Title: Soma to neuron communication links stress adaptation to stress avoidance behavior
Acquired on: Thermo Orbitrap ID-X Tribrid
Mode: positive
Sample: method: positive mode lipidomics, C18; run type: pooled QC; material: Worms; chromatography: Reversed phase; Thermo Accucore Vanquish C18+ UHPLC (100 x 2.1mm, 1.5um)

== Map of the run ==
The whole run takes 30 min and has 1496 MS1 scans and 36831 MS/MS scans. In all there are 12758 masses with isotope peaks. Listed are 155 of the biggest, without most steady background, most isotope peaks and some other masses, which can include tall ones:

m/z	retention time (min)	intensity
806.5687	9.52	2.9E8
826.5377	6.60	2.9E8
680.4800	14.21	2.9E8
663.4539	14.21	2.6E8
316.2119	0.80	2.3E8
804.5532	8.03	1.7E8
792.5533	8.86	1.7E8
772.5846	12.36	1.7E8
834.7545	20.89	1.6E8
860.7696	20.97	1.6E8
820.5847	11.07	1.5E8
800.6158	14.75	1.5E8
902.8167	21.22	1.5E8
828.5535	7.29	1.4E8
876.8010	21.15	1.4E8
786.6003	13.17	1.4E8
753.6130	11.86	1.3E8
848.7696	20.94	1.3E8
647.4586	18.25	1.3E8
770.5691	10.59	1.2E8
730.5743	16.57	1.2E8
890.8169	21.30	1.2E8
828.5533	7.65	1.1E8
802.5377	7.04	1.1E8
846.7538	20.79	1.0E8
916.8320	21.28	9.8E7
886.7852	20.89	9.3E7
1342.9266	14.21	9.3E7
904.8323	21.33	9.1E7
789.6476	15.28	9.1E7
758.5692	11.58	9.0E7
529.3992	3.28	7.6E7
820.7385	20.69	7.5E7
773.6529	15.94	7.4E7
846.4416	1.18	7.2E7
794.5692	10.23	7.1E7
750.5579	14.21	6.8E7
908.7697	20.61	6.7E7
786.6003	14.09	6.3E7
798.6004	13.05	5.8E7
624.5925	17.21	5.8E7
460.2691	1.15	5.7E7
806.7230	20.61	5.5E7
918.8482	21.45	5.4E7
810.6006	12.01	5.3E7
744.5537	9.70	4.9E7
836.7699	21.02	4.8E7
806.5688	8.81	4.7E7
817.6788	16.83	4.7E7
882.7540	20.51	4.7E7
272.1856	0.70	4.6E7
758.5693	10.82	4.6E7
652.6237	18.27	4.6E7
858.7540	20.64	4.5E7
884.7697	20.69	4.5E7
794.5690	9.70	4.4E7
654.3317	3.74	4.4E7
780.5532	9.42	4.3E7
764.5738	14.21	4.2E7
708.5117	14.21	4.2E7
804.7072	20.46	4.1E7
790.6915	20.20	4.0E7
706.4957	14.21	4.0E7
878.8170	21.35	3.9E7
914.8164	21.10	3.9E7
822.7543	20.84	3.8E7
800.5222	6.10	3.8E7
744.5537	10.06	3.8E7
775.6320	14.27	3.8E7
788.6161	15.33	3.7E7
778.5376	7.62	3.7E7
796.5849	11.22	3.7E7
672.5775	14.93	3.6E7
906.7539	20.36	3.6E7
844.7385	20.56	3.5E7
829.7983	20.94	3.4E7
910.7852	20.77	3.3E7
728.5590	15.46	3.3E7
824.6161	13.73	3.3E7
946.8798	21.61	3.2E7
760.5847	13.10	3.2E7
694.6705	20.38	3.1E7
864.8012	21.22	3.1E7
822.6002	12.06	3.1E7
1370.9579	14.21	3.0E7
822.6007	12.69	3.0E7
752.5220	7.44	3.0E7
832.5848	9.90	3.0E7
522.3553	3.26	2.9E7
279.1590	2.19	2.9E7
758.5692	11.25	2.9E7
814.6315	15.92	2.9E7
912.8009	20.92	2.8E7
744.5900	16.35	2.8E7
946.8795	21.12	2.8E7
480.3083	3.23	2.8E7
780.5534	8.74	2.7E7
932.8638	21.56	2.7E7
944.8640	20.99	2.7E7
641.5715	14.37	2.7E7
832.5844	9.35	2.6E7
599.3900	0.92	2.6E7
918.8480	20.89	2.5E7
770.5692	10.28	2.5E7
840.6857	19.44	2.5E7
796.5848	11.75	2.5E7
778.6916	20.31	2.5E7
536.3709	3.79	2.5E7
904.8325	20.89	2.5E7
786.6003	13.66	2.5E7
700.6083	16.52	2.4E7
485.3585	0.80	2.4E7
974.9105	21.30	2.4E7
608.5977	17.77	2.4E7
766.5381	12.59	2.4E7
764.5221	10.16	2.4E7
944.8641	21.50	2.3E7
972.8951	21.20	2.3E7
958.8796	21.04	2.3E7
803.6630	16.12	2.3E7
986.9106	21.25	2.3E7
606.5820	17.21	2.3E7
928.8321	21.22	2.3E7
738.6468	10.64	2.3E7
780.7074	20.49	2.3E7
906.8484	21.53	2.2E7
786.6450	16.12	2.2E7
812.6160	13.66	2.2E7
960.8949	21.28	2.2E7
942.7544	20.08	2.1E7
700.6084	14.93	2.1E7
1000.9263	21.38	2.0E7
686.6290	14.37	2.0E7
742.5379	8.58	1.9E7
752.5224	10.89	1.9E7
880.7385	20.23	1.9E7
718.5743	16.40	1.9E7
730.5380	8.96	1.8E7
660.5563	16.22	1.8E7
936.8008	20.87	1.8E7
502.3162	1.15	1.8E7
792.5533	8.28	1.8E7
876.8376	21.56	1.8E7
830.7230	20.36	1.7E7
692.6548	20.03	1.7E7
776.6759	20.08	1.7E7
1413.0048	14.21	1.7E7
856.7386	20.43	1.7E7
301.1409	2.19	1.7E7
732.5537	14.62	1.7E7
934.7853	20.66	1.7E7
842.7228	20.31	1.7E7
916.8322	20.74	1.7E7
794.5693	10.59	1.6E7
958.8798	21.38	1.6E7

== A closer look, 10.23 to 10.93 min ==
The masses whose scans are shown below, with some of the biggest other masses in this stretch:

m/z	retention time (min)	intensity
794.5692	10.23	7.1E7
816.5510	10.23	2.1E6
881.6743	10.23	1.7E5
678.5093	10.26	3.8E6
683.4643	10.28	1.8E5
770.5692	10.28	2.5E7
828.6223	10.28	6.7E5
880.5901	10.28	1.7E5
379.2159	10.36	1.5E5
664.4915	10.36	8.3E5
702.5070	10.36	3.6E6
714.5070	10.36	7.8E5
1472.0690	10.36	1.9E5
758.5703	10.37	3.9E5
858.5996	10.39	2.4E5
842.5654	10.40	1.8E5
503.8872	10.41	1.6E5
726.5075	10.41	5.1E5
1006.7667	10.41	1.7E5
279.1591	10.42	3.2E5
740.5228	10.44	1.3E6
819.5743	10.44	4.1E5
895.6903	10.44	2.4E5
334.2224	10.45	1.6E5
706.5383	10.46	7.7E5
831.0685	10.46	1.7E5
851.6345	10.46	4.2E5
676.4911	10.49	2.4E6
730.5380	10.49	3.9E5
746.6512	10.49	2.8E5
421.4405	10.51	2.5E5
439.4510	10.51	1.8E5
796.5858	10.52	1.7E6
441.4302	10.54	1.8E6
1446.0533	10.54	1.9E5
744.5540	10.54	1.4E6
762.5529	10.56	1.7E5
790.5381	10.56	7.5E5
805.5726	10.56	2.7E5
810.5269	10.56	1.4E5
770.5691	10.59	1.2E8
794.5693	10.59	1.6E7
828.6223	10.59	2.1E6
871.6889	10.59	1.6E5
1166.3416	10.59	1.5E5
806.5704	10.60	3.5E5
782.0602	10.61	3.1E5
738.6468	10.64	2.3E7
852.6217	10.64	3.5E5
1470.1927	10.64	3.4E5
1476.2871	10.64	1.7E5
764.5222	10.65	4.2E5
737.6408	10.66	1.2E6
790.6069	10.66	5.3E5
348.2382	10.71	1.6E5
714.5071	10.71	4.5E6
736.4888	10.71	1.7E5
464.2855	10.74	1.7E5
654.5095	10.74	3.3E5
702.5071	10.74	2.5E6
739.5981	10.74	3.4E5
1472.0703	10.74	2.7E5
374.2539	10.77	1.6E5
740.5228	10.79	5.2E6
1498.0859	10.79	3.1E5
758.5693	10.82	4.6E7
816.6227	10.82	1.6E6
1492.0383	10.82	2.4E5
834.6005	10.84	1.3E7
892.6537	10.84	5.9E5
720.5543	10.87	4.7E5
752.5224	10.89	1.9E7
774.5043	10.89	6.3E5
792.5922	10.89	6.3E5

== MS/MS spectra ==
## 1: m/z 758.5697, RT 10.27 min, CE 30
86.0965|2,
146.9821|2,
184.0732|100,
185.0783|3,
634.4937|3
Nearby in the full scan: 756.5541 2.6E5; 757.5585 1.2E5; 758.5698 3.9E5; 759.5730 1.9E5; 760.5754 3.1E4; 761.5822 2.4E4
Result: Lipid PC 34:2 (C42H80NO8P, [M+H]+); chains and positions are not fixed.
Peaks:
184.0732 = C5H15NO4P+

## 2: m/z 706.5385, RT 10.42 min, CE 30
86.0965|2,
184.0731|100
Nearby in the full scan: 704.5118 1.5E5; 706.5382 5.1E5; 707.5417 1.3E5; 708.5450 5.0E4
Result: Level 3: PC 30:0 | C38H76NO8P | [M+H]+.
Peaks:
184.0731 = C5H15NO4P+

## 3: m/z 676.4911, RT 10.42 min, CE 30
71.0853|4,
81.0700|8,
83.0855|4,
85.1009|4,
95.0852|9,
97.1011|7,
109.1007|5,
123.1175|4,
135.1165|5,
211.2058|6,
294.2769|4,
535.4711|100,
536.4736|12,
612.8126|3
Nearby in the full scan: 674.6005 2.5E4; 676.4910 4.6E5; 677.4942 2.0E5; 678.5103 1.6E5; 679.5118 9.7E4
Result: Lipid: PE 31:1 (C36H70NO8P, [M+H]+).
Peaks:
71.0853 = C5H11+
81.0700 = C6H9+
83.0855 = C6H11+
95.0852 = C7H11+
97.1011 = C7H13+
109.1007 = C8H13+
135.1165 = C10H15+
211.2058 = C14H27O+
535.4711 = C34H63O4+

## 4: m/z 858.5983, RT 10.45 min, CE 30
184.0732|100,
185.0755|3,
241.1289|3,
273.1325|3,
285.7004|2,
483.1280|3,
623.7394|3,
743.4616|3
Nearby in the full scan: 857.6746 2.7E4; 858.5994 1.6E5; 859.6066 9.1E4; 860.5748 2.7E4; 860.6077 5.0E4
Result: [M+H]+ of PC 42:8, C50H84NO8P (rule-based lipid annotation). Only the total of carbons and double bonds is known.
Peaks:
184.0732 = C5H15NO4P+

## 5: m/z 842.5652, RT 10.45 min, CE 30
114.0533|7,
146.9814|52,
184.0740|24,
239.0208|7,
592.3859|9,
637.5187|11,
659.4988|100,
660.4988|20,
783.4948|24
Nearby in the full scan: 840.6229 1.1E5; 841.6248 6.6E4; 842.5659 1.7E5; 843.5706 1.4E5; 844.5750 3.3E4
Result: C47H82NNaO8P+; most likely C47H82NO8P as [M+Na]+. No structure assigned.
Peaks:
114.0533 = C3H9NNaO2+
146.9814 = C2H5NaO4P+
637.5187 = C42H69O4+

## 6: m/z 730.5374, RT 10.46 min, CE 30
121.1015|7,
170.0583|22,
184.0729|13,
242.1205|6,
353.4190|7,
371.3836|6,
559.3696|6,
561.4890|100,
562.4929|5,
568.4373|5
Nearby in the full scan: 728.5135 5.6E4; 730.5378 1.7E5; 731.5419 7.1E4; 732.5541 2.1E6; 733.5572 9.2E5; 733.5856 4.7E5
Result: C40H77NO8P+; most likely C40H76NO8P as [M+H]+. No structure assigned.
Chance of each structure for C40H76NO8P [M+H]+:
PE-NMe2(18:2(9Z,12Z)/15:0), CCCCCC=CCC=CCCCCCCCC(=O)OCC(COP(=O)(O)OCCN(C)C)OC(=O)CCCCCCCCCCCCCC (0.29)
PE-NMe2(15:0/18:2(9Z,12Z)), CCCCCC=CCC=CCCCCCCCC(=O)OC(COC(=O)CCCCCCCCCCCCCC)COP(=O)(O)OCCN(C)C (0.27)
other (0.44)
Peaks:
121.1015 = C9H13+
170.0583 = C4H13NO4P+
184.0729 = C5H15NO4P+
561.4890 = C39H63NO+•

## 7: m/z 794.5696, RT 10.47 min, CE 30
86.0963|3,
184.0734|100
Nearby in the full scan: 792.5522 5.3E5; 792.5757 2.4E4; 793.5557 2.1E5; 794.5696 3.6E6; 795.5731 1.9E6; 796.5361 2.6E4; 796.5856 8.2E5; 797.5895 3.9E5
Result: C45H81NO8P+; most likely C45H80NO8P as [M+H]+. No structure assigned.
Peaks:
184.0734 = C5H15NO4P+

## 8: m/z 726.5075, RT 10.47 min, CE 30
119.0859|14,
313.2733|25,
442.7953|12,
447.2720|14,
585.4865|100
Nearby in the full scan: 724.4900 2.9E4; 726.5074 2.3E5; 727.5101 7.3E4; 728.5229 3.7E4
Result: Fragments are those of a phosphatidylethanolamine. Mass fits PE 35:4, C40H72NO8P, as [M+H]+. Sum composition; the individual chains are not resolved.
Peaks:
119.0859 = C9H11+
313.2733 = C19H37O3+
585.4865 = C38H65O4+

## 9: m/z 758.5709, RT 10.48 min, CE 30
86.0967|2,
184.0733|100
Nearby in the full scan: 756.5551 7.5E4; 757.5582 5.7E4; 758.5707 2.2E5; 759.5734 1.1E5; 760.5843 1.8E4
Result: [M+H]+ of PC 34:2, C42H80NO8P (rule-based lipid annotation). Only the total of carbons and double bonds is known.
Peaks:
184.0733 = C5H15NO4P+

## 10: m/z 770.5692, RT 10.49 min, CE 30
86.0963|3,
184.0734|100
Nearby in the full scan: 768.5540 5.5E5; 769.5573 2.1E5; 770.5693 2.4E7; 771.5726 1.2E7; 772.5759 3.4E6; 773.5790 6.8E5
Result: C43H81NO8P+; most likely C43H80NO8P as [M+H]+. No structure assigned. Class: Glycerophospholipids.
Peaks:
184.0734 = C5H15NO4P+

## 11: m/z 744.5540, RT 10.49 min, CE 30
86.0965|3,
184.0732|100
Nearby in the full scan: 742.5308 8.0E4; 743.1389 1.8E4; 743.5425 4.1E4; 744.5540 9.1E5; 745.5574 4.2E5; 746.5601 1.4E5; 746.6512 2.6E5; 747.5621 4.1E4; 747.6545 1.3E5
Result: C41H79NO8P+; most likely C41H78NO8P as [M+H]+. No structure assigned.
Peaks:
184.0732 = C5H15NO4P+

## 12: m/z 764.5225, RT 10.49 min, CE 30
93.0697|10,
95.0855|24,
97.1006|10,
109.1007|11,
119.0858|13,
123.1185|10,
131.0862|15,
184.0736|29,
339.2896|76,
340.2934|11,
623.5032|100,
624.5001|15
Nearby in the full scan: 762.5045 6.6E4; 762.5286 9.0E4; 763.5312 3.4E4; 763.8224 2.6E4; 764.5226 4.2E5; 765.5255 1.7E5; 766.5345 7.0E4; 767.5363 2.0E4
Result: Composition C43H75NO8P+; not identified further.
Peaks:
93.0697 = C7H9+
95.0855 = C7H11+
97.1006 = C7H13+
109.1007 = C8H13+
119.0858 = C9H11+
131.0862 = C10H11+
184.0736 = C5H15NO4P+
339.2896 = C21H39O3+
623.5032 = C41H67O4+

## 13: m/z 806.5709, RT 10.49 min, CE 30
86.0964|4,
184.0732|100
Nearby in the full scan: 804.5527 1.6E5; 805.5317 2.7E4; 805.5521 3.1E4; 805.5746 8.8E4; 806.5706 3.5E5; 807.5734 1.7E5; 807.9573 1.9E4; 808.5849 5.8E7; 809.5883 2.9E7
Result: Lipid: PC 38:6 (C46H80NO8P, [M+H]+). Sum composition; the individual chains are not resolved.
Peaks:
184.0732 = C5H15NO4P+

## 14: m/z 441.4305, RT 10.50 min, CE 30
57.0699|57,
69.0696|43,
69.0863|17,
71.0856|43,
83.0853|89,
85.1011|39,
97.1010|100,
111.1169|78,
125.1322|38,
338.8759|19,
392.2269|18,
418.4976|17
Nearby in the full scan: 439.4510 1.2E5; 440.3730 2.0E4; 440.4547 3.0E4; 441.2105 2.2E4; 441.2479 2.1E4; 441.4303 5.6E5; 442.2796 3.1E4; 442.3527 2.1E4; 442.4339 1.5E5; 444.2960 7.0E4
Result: Composition C28H57O3+; not identified further.
Peaks:
57.0699 = C4H9+
69.0696 = C5H9+
71.0856 = C5H11+
83.0853 = C6H11+
85.1011 = C6H13+
97.1010 = C7H13+
111.1169 = C8H15+
125.1322 = C9H17+

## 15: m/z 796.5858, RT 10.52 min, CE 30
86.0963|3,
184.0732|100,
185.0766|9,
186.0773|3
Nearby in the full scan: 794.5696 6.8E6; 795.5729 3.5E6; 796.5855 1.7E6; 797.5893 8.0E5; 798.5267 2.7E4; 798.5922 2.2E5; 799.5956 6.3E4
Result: Composition C45H83NO8P+; not identified further.
Peaks:
184.0732 = C5H15NO4P+

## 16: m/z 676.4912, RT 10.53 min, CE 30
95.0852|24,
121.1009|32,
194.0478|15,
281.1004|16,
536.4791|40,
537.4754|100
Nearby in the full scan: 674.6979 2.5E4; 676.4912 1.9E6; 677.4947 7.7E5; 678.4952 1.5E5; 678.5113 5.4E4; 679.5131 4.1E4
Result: Composition C36H71NO8P+; not identified further.
Peaks:
95.0852 = C7H11+
121.1009 = C9H13+
536.4791 = C30H67NO4P+

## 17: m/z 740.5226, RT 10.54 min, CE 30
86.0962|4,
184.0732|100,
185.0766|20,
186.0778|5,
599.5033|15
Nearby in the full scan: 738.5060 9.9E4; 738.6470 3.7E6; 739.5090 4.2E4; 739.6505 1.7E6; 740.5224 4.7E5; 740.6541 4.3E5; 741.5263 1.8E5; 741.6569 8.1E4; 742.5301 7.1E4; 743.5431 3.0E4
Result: Composition C41H75NO8P+; not identified further.
Peaks:
184.0732 = C5H15NO4P+
599.5033 = C39H67O4+

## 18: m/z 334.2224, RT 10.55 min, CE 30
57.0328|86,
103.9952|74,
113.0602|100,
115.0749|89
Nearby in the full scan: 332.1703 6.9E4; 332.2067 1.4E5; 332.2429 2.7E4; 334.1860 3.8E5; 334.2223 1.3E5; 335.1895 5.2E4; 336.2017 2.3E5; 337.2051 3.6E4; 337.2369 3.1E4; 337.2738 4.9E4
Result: Composition C16H32NO6+; not identified further.
Peaks:
57.0328 = C3H5O+
113.0602 = C6H9O2+
115.0749 = C6H11O2+

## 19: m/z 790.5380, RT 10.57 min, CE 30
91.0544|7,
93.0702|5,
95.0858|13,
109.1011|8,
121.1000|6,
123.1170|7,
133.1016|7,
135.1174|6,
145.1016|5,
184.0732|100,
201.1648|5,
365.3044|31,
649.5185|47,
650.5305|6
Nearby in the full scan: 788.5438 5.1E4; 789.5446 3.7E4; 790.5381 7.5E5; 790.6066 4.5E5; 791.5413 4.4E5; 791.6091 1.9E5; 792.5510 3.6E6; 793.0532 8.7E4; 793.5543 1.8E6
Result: Composition C45H77NO8P+; not identified further.
Peaks:
91.0544 = C7H7+
93.0702 = C7H9+
95.0858 = C7H11+
109.1011 = C8H13+
121.1000 = C9H13+
123.1170 = C9H15+
133.1016 = C10H13+
135.1174 = C10H15+
145.1016 = C11H13+
184.0732 = C5H15NO4P+
365.3044 = C23H41O3+
649.5185 = C43H69O4+

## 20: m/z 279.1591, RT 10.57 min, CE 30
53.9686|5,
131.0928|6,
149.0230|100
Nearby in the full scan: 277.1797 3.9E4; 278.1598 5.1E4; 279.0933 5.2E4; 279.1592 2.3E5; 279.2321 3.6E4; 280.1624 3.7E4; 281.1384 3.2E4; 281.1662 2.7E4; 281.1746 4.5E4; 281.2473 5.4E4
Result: Composition C16H23O4+; not identified further. Class: Benzene and substituted derivatives.
Chance of each structure for C16H22O4 [M+H]+:
Dibutyl phthalate, CCCCOC(=O)c1ccccc1C(=O)OCCCC (0.26)
Diisobutyl phthalate, CC(C)COC(=O)c1ccccc1C(=O)OCC(C)C (0.05)
Octyl hydrogen phthalate, CCCCCCCCOC(=O)c1ccccc1C(=O)O (0.04)
other (0.65)
Peaks:
149.0230 = C8H5O3+

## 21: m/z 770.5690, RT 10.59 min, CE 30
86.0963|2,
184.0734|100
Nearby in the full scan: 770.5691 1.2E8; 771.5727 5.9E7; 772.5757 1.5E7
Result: Composition C43H81NO8P+; not identified further.
Peaks:
184.0734 = C5H15NO4P+

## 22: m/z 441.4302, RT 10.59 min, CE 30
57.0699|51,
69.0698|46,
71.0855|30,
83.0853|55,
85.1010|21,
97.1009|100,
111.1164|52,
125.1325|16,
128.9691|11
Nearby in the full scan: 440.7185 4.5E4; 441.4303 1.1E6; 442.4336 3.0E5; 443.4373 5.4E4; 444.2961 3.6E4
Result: Composition C28H57O3+; not identified further.
Peaks:
57.0699 = C4H9+
69.0698 = C5H9+
71.0855 = C5H11+
83.0853 = C6H11+
85.1010 = C6H13+
97.1009 = C7H13+
111.1164 = C8H15+
125.1325 = C9H17+

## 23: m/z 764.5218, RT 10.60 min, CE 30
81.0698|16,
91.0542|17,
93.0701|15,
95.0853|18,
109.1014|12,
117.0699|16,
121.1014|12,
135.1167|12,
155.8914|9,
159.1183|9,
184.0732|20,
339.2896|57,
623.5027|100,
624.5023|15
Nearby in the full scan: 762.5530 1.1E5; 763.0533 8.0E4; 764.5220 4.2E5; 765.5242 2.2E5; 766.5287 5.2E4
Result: Composition C43H75NO8P+; not identified further.
Peaks:
81.0698 = C6H9+
91.0542 = C7H7+
93.0701 = C7H9+
95.0853 = C7H11+
109.1014 = C8H13+
117.0699 = C9H9+
121.1014 = C9H13+
135.1167 = C10H15+
184.0732 = C5H15NO4P+
339.2896 = C21H39O3+
623.5027 = C41H67O4+

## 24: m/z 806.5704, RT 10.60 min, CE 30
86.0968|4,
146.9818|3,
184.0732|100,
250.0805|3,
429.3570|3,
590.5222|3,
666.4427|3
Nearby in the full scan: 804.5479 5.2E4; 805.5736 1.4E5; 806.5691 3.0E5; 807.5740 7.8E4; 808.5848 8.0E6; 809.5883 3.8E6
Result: Lipid PC 38:6 (C46H80NO8P, [M+H]+); chains and positions are not fixed.
Peaks:
184.0732 = C5H15NO4P+

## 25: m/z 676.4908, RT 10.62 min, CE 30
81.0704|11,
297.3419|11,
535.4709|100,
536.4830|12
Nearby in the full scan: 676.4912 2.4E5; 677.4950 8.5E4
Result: Composition C36H71NO8P+; not identified further.
Peaks:
81.0704 = C6H9+
535.4709 = C34H63O4+

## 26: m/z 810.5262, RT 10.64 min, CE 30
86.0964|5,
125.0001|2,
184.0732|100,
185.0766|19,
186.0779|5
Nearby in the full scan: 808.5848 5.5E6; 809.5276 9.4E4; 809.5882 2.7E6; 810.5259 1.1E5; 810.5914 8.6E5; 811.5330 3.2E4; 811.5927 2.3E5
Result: Composition C44H77NO10P+; not identified further. Class: Glycerophospholipids.
Chance of each structure:
CCCCCCCCCCCCCCCC(=O)OCC(COP(=O)([O-])OCC[N+](C)(C)C)OC(=O)CCCC=CCC1C=CC(=O)C1=CC1OC1CCCCC as [M+H]+ (0.10)
CCCCCC(=O)C=CC=CCCCCCCCC(=O)OCC(COP(=O)(O)OCC[N+](C)(C)C)OC(=O)CCCCCCCCc1oc(CCC)c(C)c1C as [M+H]+ (0.09)
CCC=CCC(O)C=CC=CCCCCCCCC(=O)OC(COC(=O)CCCCCCCCc1oc(CCC)c(C)c1C)COP(=O)(O)OCC[N+](C)(C)C as [M+H]+ (0.07)
CCC=CCC=CC=CC(O)CCCCCCCC(=O)OC(COC(=O)CCCCCCCCc1oc(CCC)c(C)c1C)COP(=O)(O)OCC[N+](C)(C)C as [M+H]+ (0.07)
CCCCCC=CC=CC(=O)CCCCCCCC(=O)OCC(COP(=O)(O)OCC[N+](C)(C)C)OC(=O)CCCCCCCCc1oc(CCC)c(C)c1C as [M+H]+ (0.07)
other (0.60)
Peaks:
86.0964 = C5H12N+
184.0732 = C5H15NO4P+

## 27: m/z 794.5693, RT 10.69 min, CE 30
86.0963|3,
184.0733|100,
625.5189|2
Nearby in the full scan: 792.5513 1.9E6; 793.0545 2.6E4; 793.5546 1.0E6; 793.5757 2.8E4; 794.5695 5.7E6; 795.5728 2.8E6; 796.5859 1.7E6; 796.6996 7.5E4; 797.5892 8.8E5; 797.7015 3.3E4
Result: Composition C45H81NO8P+; not identified further.
Peaks:
184.0733 = C5H15NO4P+

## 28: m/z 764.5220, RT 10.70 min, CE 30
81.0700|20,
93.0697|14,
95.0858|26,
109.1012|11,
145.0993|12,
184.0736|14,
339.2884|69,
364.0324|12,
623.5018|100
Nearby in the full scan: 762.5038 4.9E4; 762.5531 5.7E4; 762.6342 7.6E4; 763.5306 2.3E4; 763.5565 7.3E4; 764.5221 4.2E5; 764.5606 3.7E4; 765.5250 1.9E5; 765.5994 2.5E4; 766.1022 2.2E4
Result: Composition C43H75NO8P+; not identified further.
Peaks:
81.0700 = C6H9+
93.0697 = C7H9+
95.0858 = C7H11+
109.1012 = C8H13+
184.0736 = C5H15NO4P+
339.2884 = C21H39O3+
623.5018 = C41H67O4+

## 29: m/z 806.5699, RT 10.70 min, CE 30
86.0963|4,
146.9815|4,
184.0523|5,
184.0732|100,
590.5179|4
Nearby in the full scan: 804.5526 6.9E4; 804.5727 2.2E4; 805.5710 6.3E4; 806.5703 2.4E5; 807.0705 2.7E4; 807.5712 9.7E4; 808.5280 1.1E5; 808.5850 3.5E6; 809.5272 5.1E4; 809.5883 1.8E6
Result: C46H81NO8P+; most likely C46H80NO8P as [M+H]+. No structure assigned. Class: Glycerophospholipids.
Peaks:
86.0963 = C5H12N+
184.0732 = C5H15NO4P+

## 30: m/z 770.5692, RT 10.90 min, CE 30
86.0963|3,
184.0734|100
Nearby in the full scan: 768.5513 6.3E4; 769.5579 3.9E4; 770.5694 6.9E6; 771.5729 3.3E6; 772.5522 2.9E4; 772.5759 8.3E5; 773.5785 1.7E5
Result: C43H81NO8P+; most likely C43H80NO8P as [M+H]+. No structure assigned.
Peaks:
184.0734 = C5H15NO4P+

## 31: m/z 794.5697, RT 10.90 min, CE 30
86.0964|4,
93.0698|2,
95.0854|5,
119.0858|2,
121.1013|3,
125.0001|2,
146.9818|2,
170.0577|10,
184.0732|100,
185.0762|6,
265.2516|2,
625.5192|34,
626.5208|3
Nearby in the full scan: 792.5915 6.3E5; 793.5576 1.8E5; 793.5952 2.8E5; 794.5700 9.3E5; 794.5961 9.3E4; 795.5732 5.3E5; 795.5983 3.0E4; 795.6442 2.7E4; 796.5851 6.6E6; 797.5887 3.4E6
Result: C45H81NO8P+; most likely C45H80NO8P as [M+H]+. No structure assigned.
Peaks:
86.0964 = C5H12N+
95.0854 = C7H11+
170.0577 = C4H13NO4P+
184.0732 = C5H15NO4P+
625.5192 = C41H69O4+

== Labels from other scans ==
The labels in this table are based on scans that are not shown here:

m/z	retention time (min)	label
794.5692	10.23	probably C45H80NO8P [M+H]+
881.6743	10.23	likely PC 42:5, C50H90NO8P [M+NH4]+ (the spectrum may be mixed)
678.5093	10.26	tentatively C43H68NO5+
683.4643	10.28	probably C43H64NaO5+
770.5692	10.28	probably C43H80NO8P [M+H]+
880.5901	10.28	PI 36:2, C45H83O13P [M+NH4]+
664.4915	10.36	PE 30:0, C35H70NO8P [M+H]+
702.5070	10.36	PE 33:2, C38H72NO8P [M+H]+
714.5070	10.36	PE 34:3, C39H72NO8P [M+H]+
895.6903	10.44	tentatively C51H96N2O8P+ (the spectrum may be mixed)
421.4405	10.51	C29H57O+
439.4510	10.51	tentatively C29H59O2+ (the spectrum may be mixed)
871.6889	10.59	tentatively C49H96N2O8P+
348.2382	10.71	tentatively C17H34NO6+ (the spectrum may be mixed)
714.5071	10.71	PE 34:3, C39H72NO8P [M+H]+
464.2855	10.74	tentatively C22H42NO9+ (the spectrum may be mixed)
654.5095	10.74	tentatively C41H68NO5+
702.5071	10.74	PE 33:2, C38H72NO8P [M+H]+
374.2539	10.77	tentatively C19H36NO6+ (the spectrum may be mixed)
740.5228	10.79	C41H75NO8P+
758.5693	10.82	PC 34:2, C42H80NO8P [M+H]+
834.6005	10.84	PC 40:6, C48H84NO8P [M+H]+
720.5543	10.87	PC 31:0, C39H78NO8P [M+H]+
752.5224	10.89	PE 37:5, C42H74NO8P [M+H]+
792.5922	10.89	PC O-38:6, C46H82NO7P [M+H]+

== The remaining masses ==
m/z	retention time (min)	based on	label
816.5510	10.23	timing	probably [M+Na]+ of the molecule that gives 794.5692 (C45H80NO8P)
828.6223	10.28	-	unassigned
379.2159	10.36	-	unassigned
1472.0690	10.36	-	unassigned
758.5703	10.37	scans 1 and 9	PC 34:2, C42H80NO8P [M+H]+
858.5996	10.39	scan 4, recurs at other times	PC 42:8, C50H84NO8P [M+H]+ (perhaps background, or a peak's tail)
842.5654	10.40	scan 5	probably C47H82NO8P [M+Na]+
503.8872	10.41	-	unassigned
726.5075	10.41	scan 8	PE 35:4, C40H72NO8P [M+H]+
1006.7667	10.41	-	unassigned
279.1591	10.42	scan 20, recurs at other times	C16H23O4+ (perhaps background, or a peak's tail)
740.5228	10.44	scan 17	C41H75NO8P+
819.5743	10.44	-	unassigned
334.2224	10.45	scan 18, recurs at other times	C16H32NO6+ (perhaps background, or a peak's tail)
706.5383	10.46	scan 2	PC 30:0, C38H76NO8P [M+H]+
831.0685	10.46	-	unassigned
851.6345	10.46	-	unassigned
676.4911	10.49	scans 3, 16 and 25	PE 31:1, C36H70NO8P [M+H]+
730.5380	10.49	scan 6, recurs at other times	probably C40H76NO8P [M+H]+ (perhaps background, or a peak's tail)
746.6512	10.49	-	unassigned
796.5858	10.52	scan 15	C45H83NO8P+
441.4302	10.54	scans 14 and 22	C28H57O3+
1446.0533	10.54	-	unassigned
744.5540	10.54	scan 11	probably C41H78NO8P [M+H]+
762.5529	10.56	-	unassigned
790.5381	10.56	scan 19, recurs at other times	C45H77NO8P+ (perhaps background, or a peak's tail)
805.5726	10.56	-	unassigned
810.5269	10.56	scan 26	C44H77NO10P+
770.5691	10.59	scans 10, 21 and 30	probably C43H80NO8P [M+H]+
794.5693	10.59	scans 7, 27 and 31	probably C45H80NO8P [M+H]+
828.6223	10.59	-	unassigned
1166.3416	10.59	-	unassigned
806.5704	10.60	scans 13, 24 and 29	PC 38:6, C46H80NO8P [M+H]+
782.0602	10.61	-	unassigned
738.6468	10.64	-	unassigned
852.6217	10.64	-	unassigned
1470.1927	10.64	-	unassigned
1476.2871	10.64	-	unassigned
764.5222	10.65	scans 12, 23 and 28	C43H75NO8P+
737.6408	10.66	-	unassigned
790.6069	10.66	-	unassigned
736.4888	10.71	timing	probably [M+Na]+ of the molecule that gives 714.5071 (PE 34:3)
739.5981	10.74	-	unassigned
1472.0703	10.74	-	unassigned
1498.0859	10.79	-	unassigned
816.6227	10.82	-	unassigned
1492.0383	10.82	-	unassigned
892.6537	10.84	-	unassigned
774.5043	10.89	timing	probably [M+Na]+ of the molecule that gives 752.5224 (PE 37:5)

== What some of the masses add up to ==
- At 10.23 min, 2 masses probably come from one molecule, C45H80NO8P: 794.5692 [M+H]+ and 816.5510 [M+Na]+.
- At 10.71 min, 2 masses probably come from one molecule, PE 34:3 (C39H72NO8P): 714.5071 [M+H]+ and 736.4888 [M+Na]+.
- At 10.89 min, 2 masses probably come from one molecule, PE 37:5 (C42H74NO8P): 752.5224 [M+H]+ and 774.5043 [M+Na]+.